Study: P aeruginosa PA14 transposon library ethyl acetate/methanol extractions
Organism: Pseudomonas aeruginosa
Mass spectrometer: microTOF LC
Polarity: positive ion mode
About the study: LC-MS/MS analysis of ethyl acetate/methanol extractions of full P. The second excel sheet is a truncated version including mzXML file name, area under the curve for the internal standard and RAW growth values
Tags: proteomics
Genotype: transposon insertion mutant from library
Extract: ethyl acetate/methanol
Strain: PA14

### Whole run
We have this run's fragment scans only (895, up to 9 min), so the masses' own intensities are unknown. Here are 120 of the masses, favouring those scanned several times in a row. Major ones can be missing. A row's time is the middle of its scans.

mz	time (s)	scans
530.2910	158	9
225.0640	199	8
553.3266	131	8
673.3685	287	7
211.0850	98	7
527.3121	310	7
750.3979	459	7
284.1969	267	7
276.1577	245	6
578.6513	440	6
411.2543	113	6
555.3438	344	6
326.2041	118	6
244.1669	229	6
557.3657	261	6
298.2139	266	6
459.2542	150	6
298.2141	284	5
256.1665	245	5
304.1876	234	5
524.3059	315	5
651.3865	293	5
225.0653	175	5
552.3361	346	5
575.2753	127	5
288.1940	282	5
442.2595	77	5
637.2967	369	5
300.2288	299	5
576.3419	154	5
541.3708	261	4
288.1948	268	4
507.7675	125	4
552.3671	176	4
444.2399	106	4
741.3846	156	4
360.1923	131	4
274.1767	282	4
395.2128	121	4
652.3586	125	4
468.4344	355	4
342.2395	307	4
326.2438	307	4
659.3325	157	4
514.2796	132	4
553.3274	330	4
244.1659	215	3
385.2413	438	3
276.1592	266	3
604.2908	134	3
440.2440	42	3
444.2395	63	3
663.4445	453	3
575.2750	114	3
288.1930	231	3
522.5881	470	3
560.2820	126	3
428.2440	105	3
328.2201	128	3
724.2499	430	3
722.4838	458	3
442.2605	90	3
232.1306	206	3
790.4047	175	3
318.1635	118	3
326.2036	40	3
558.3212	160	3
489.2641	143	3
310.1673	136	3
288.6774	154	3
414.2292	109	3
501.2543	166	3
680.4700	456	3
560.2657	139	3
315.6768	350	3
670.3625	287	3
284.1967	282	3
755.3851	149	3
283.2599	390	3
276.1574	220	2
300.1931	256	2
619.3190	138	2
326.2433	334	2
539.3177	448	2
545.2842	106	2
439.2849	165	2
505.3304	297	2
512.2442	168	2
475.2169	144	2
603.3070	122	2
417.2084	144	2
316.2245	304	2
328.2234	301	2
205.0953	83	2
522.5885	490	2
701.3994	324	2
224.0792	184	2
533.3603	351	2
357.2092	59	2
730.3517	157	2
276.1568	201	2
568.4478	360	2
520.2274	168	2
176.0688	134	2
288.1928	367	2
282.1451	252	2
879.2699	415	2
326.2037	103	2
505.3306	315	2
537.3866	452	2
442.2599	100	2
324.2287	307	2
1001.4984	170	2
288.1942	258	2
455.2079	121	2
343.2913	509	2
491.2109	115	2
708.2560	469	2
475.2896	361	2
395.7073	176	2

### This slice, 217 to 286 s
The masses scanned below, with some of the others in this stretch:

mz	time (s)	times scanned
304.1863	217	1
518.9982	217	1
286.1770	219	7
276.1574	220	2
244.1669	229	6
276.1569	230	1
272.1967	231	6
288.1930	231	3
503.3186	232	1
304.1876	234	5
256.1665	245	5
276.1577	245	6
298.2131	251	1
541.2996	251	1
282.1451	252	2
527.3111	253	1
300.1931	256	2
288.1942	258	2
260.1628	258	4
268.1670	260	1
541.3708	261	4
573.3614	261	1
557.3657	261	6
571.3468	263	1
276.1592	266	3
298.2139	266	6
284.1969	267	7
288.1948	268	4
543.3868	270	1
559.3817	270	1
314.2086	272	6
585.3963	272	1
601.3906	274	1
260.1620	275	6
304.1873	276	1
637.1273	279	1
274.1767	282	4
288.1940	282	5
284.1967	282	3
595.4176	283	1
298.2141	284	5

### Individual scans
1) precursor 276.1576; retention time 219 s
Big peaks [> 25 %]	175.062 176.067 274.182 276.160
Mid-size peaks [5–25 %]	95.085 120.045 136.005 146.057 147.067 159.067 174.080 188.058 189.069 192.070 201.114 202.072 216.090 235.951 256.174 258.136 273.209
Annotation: Tentative composition C16H22NO3+. A better scan would help confirm this. Some main peaks are unassigned, so the spectrum may be mixed.

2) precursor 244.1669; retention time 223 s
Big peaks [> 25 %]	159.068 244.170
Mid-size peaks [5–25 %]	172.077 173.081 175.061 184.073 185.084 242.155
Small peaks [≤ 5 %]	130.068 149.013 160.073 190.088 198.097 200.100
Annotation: Likely HHQ, CCCCCCCc1cc(=O)c2ccccc2[nH]1 (C16H21NO, [M+H]+). Likely class: Quinolines and derivatives.
Possible structures for C16H21NO [M+H]+ (probability): HHQ, CCCCCCCc1cc(=O)c2ccccc2[nH]1, p=0.85 | something else, p=0.15
Assigned peaks: 244.170 C16H22NO+ precursor | 172.077 C11H10NO+ (loss of C5H12)

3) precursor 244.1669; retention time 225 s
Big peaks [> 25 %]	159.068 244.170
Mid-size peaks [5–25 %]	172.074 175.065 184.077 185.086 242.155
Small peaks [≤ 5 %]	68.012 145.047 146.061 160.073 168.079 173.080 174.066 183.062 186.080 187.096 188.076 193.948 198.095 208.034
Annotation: Likely HHQ, CCCCCCCc1cc(=O)c2ccccc2[nH]1 (C16H21NO, [M+H]+). Likely class: Quinolines and derivatives.
Possible structures for C16H21NO [M+H]+ (probability): HHQ, CCCCCCCc1cc(=O)c2ccccc2[nH]1, p=0.85 | something else, p=0.15
Assigned peaks: 244.170 C16H22NO+ precursor | 172.074 C11H10NO+ (loss of C5H12) | 146.061 C9H8NO+ (loss of C7H14) | 68.012 C3H2NO+ (loss of C13H20)

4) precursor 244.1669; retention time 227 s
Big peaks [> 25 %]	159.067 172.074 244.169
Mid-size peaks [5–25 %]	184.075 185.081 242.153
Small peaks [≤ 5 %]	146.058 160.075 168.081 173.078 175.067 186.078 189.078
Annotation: Likely HHQ, CCCCCCCc1cc(=O)c2ccccc2[nH]1 (C16H21NO, [M+H]+). Likely class: Quinolines and derivatives.
Possible structures for C16H21NO [M+H]+ (probability): HHQ, CCCCCCCc1cc(=O)c2ccccc2[nH]1, p=0.85 | something else, p=0.15
Assigned peaks: 244.169 C16H22NO+ precursor | 172.074 C11H10NO+ (loss of C5H12) | 160.075 C10H10NO+ (loss of C6H12)

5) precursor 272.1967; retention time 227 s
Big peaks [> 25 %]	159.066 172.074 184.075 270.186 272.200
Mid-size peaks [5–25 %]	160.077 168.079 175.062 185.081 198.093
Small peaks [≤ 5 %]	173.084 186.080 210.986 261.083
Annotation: Reads as magnesium adduct ion (MgC13H27N3Na+). A better scan would help confirm this.

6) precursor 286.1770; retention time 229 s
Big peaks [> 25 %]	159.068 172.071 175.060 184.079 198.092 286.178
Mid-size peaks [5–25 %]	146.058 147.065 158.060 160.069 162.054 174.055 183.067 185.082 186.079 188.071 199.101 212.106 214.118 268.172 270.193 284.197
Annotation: Tentatively 1-hydroxy-2-(non-1-en-1-yl)quinolin-4-one, CCCCCCCC=Cc1cc(=O)c2ccccc2n1O (C18H23NO2, [M+H]+). Likely class: Quinolines and derivatives.
Possible structures for C18H23NO2 [M+H]+ (probability): 1-hydroxy-2-(non-1-en-1-yl)quinolin-4-one, CCCCCCCC=Cc1cc(=O)c2ccccc2n1O, p=0.55 | CCCCCC=CCc1c(C)c(O)c2ccccc2[n+]1[O-], p=0.17 | something else, p=0.28
Assigned peaks: 286.178 C18H24NO2+ precursor | 268.172 C18H22NO+ (loss of H2O) | 212.106 C14H14NO+ (loss of C4H10O) | 198.092 C13H12NO+ (loss of C5H12O) | 188.071 C11H10NO2+ (loss of C7H14) | 174.055 C10H8NO2+ (loss of C8H16) | 162.054 C9H8NO2+ (loss of C9H16) | 158.060 C10H8NO+ (loss of C8H16O) | 146.058 C9H8NO+ (loss of C9H16O)

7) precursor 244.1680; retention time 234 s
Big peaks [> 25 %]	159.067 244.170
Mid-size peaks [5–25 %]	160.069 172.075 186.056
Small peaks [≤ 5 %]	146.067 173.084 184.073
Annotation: Tentative composition C16H22NO+. A better scan would help confirm this.
Assigned peaks: 244.170 C16H22NO+ precursor | 172.075 C11H10NO+ (loss of C5H12)

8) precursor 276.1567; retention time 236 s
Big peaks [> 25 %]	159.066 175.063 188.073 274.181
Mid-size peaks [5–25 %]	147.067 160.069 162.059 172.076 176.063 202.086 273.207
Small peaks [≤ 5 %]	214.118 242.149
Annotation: The ion is C16H22NO3+.

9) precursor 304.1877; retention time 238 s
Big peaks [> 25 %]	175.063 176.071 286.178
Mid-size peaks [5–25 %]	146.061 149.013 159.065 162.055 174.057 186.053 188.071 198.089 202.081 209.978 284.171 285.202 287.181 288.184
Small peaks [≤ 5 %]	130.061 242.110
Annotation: Tentative composition C18H26NO3+.
Assigned peaks: 286.178 C18H24NO2+ (loss of H2O) | 188.071 C11H10NO2+ (loss of C7H16O) | 176.071 C10H10NO2+ (loss of C8H16O) | 174.057 C10H8NO2+ (loss of C8H18O) | 162.055 C9H8NO2+ (loss of C9H18O) | 146.061 C9H8NO+ (loss of C9H18O2)

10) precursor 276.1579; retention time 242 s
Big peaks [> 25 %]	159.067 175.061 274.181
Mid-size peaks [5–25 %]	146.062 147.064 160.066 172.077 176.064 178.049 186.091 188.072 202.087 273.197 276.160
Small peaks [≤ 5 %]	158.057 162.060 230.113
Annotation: The ion is C16H22NO3+. Some main peaks are unassigned, so the spectrum may be mixed.

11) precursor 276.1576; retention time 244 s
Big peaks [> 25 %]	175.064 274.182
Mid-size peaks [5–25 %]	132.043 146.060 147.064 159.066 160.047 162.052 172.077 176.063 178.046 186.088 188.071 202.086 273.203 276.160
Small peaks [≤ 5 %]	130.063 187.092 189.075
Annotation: The ion is C16H22NO3+. Likely class: Quinolines and derivatives.
Assigned peaks: 276.160 C16H22NO3+ precursor | 202.086 C12H12NO2+ (loss of C4H10O) | 188.071 C11H10NO2+ (loss of C5H12O) | 172.077 C11H10NO+ (loss of C5H12O2) | 146.060 C9H8NO+ (loss of C7H14O2) | 132.043 C8H6NO+ (loss of C8H16O2)

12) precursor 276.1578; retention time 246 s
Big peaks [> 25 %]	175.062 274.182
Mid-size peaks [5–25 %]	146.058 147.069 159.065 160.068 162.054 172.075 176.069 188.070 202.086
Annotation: Likely formula C16H21NO3 ([M+H]+, ion C16H22NO3+).
Assigned peaks: 202.086 C12H12NO2+ (loss of C4H10O) | 188.070 C11H10NO2+ (loss of C5H12O) | 176.069 C10H10NO2+ (loss of C6H12O) | 172.075 C11H10NO+ (loss of C5H12O2) | 162.054 C9H8NO2+ (loss of C7H14O)

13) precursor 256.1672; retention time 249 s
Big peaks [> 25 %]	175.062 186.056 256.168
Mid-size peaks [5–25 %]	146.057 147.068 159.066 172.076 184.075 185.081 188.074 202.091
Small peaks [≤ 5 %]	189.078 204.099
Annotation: The ion is C17H22NO+. Some main peaks are unassigned, so the spectrum may be mixed.

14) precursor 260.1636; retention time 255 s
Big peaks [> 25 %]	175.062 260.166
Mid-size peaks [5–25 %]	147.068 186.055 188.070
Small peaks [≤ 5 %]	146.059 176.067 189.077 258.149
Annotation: Likely formula C16H21NO2 ([M+H]+, ion C16H22NO2+).
Possible structures for C16H21NO2 [M+H]+ (probability): 2-heptyl-3-hydroxy-4(1H)-Quinolone, CCCCCCCc1nc2ccccc2c(O)c1O, p=0.39 | something else, p=0.61
Assigned peaks: 260.166 C16H22NO2+ precursor | 188.070 C11H10NO2+ (loss of C5H12) | 146.059 C9H8NO+ (loss of C7H14O)

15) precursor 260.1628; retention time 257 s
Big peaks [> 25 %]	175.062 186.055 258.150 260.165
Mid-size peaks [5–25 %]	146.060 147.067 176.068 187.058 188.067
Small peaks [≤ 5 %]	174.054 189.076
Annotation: Likely formula C16H21NO2 ([M+H]+, ion C16H22NO2+).

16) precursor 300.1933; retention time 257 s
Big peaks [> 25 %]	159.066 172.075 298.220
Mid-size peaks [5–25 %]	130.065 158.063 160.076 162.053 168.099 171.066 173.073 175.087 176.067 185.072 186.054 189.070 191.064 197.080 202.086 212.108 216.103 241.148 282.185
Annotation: Likely formula C19H25NO2 ([M+H]+, ion C19H26NO2+).
Assigned peaks: 282.185 C19H24NO+ (loss of H2O) | 216.103 C13H14NO2+ (loss of C6H12) | 212.108 C14H14NO+ (loss of C5H12O) | 202.086 C12H12NO2+ (loss of C7H14) | 186.054 C11H8NO2+ (loss of C8H18) | 172.075 C11H10NO+ (loss of C8H16O) | 160.076 C10H10NO+ (loss of C9H16O) | 130.065 C9H8N+ (loss of C10H18O2)

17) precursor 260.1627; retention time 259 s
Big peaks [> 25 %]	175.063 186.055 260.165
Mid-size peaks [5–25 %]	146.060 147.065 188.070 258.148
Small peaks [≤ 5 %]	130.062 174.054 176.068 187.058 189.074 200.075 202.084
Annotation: Likely formula C16H21NO2 ([M+H]+, ion C16H22NO2+).

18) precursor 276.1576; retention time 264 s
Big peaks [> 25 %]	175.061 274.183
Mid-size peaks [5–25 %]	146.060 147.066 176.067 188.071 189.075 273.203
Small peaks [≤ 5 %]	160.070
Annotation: Likely formula C16H21NO3 ([M+H]+, ion C16H22NO3+). Some main peaks are unassigned, so the spectrum may be mixed.

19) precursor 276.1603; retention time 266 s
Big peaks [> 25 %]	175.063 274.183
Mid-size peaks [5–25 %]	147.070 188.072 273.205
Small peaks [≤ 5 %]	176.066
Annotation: Likely formula C16H21NO3 ([M+H]+, ion C16H22NO3+). Some main peaks are unassigned, so the spectrum may be mixed.

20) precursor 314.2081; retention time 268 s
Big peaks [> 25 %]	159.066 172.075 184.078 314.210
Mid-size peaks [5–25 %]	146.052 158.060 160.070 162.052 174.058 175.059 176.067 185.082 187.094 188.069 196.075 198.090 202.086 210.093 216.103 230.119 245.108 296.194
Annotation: Likely formula C20H27NO2 ([M+H]+, ion C20H28NO2+).
Assigned peaks: 314.210 C20H28NO2+ precursor | 230.119 C14H16NO2+ (loss of C6H12) | 216.103 C13H14NO2+ (loss of C7H14) | 202.086 C12H12NO2+ (loss of C8H16) | 198.090 C13H12NO+ (loss of C7H16O) | 188.069 C11H10NO2+ (loss of C9H18) | 184.078 C12H10NO+ (loss of C8H18O) | 172.075 C11H10NO+ (loss of C9H18O) | 158.060 C10H8NO+ (loss of C10H20O)

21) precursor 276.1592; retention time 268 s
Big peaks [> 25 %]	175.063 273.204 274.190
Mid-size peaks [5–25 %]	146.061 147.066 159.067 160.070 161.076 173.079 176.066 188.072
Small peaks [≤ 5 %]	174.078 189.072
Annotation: The ion is C16H22NO3+. A better scan would help confirm this. Some main peaks are unassigned, so the spectrum may be mixed.

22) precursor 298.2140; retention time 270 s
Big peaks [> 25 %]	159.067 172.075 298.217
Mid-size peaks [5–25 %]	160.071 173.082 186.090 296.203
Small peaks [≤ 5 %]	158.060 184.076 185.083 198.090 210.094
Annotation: Tentatively CCCCCCCCC=CCc1cc(=O)c2ccccc2[nH]1 or a related isomer (C20H27NO, [M+H]+). Likely class: Quinolines and derivatives.
Assigned peaks: 298.217 C20H28NO+ precursor | 198.090 C13H12NO+ (loss of C7H16) | 186.090 C12H12NO+ (loss of C8H16) | 184.076 C12H10NO+ (loss of C8H18) | 172.075 C11H10NO+ (loss of C9H18) | 158.060 C10H8NO+ (loss of C10H20)

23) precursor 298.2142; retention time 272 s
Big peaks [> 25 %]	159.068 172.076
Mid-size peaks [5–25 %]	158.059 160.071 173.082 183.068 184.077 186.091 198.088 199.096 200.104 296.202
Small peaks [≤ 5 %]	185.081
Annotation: Tentatively CCCCCCCCC=CCc1cc(=O)c2ccccc2[nH]1 or a related isomer (C20H27NO, [M+H]+).
Assigned peaks: 186.091 C12H12NO+ (loss of C8H16) | 184.077 C12H10NO+ (loss of C8H18) | 172.076 C11H10NO+ (loss of C9H18) | 158.059 C10H8NO+ (loss of C10H20)

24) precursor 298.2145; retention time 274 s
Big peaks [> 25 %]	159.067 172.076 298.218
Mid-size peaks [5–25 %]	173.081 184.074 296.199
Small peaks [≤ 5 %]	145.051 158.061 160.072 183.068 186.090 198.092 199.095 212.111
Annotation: Tentatively CCCCCCCCC=CCc1cc(=O)c2ccccc2[nH]1 or a related isomer (C20H27NO, [M+H]+). Likely class: Quinolines and derivatives.
Assigned peaks: 298.218 C20H28NO+ precursor | 198.092 C13H12NO+ (loss of C7H16) | 186.090 C12H12NO+ (loss of C8H16) | 172.076 C11H10NO+ (loss of C9H18) | 158.061 C10H8NO+ (loss of C10H20)

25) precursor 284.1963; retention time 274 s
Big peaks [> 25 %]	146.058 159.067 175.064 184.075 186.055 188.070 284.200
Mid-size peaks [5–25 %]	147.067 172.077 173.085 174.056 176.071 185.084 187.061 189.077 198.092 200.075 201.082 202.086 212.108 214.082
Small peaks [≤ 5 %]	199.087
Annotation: Reads as calcium adduct ion (CaC13H30N3O+).

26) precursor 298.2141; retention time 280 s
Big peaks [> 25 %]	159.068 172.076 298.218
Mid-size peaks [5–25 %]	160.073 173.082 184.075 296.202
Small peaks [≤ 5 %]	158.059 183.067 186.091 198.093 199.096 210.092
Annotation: Tentatively CCCCCCCCC=CCc1cc(=O)c2ccccc2[nH]1 or a related isomer (C20H27NO, [M+H]+). Likely class: Quinolines and derivatives.
Assigned peaks: 298.218 C20H28NO+ precursor | 198.093 C13H12NO+ (loss of C7H16) | 186.091 C12H12NO+ (loss of C8H16) | 184.075 C12H10NO+ (loss of C8H18) | 172.076 C11H10NO+ (loss of C9H18) | 158.059 C10H8NO+ (loss of C10H20)

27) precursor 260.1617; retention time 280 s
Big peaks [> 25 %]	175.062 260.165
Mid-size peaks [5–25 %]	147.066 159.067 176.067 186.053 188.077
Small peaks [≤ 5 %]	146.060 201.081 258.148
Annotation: Likely formula C16H21NO2 ([M+H]+, ion C16H22NO2+).
Possible structures for C16H21NO2 [M+H]+ (probability): 2-heptyl-3-hydroxy-4(1H)-Quinolone, CCCCCCCc1nc2ccccc2c(O)c1O, p=0.24 | something else, p=0.76
Assigned peaks: 260.165 C16H22NO2+ precursor | 146.060 C9H8NO+ (loss of C7H14O)

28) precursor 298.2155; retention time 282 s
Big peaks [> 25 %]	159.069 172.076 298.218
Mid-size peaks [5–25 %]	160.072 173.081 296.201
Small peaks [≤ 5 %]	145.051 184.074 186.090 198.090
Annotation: Tentatively CCCCCCCCC=CCc1cc(=O)c2ccccc2[nH]1 or a related isomer (C20H27NO, [M+H]+). Likely class: Quinolines and derivatives.
Assigned peaks: 298.218 C20H28NO+ precursor | 198.090 C13H12NO+ (loss of C7H16) | 186.090 C12H12NO+ (loss of C8H16) | 172.076 C11H10NO+ (loss of C9H18)

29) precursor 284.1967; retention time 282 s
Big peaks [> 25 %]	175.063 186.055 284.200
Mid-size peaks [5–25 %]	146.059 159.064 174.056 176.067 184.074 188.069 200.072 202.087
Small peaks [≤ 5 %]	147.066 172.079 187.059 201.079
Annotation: Reads as calcium adduct ion (CaC13H30N3O+).

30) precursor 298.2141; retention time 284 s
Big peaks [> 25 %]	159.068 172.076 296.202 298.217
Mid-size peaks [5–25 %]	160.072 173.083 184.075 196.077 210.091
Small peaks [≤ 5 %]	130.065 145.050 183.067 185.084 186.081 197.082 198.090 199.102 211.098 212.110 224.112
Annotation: Likely formula C20H27NO ([M+H]+, ion C20H28NO+). Likely class: Quinolines and derivatives.
Assigned peaks: 298.217 C20H28NO+ precursor | 198.090 C13H12NO+ (loss of C7H16) | 184.075 C12H10NO+ (loss of C8H18) | 172.076 C11H10NO+ (loss of C9H18) | 130.065 C9H8N+ (loss of C11H20O)

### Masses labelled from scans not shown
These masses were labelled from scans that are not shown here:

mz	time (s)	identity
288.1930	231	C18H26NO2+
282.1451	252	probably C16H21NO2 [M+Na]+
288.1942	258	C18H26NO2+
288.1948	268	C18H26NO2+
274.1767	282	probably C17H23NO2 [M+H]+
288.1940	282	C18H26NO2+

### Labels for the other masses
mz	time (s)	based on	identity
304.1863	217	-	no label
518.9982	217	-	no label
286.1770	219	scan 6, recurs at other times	tentatively 1-hydroxy-2-(non-1-en-1-yl)quinolin-4-one, C18H23NO2 [M+H]+ (perhaps background, or a peak's tail)
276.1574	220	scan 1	tentatively C16H22NO3+ (the spectrum may be mixed)
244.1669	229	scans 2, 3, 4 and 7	likely HHQ, C16H21NO [M+H]+
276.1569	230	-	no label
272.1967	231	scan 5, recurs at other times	probably a magnesium adduct ion (perhaps background, or a peak's tail)
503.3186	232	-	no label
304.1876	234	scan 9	tentatively C18H26NO3+
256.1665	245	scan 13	probably C17H22NO+ (the spectrum may be mixed)
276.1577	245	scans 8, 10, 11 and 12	probably C16H21NO3 [M+H]+
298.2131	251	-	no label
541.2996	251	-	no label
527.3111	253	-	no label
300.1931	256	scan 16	probably C19H25NO2 [M+H]+
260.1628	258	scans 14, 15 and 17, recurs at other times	probably C16H21NO2 [M+H]+ (perhaps background, or a peak's tail)
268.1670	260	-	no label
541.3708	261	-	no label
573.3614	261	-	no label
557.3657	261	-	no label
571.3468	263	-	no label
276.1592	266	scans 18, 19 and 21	probably C16H21NO3 [M+H]+ (the spectrum may be mixed)
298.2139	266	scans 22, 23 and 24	tentatively CCCCCCCCC=CCc1cc(=O)c2ccccc2[nH]1 or an isomer, C20H27NO [M+H]+
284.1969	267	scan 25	probably a calcium adduct ion
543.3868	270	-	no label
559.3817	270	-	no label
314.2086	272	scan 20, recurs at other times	probably C20H27NO2 [M+H]+ (perhaps background, or a peak's tail)
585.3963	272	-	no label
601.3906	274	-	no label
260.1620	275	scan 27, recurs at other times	probably C16H21NO2 [M+H]+ (perhaps background, or a peak's tail)
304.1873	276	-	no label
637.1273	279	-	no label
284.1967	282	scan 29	probably a calcium adduct ion
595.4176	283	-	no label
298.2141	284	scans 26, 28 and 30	tentatively CCCCCCCCC=CCc1cc(=O)c2ccccc2[nH]1 or an isomer, C20H27NO [M+H]+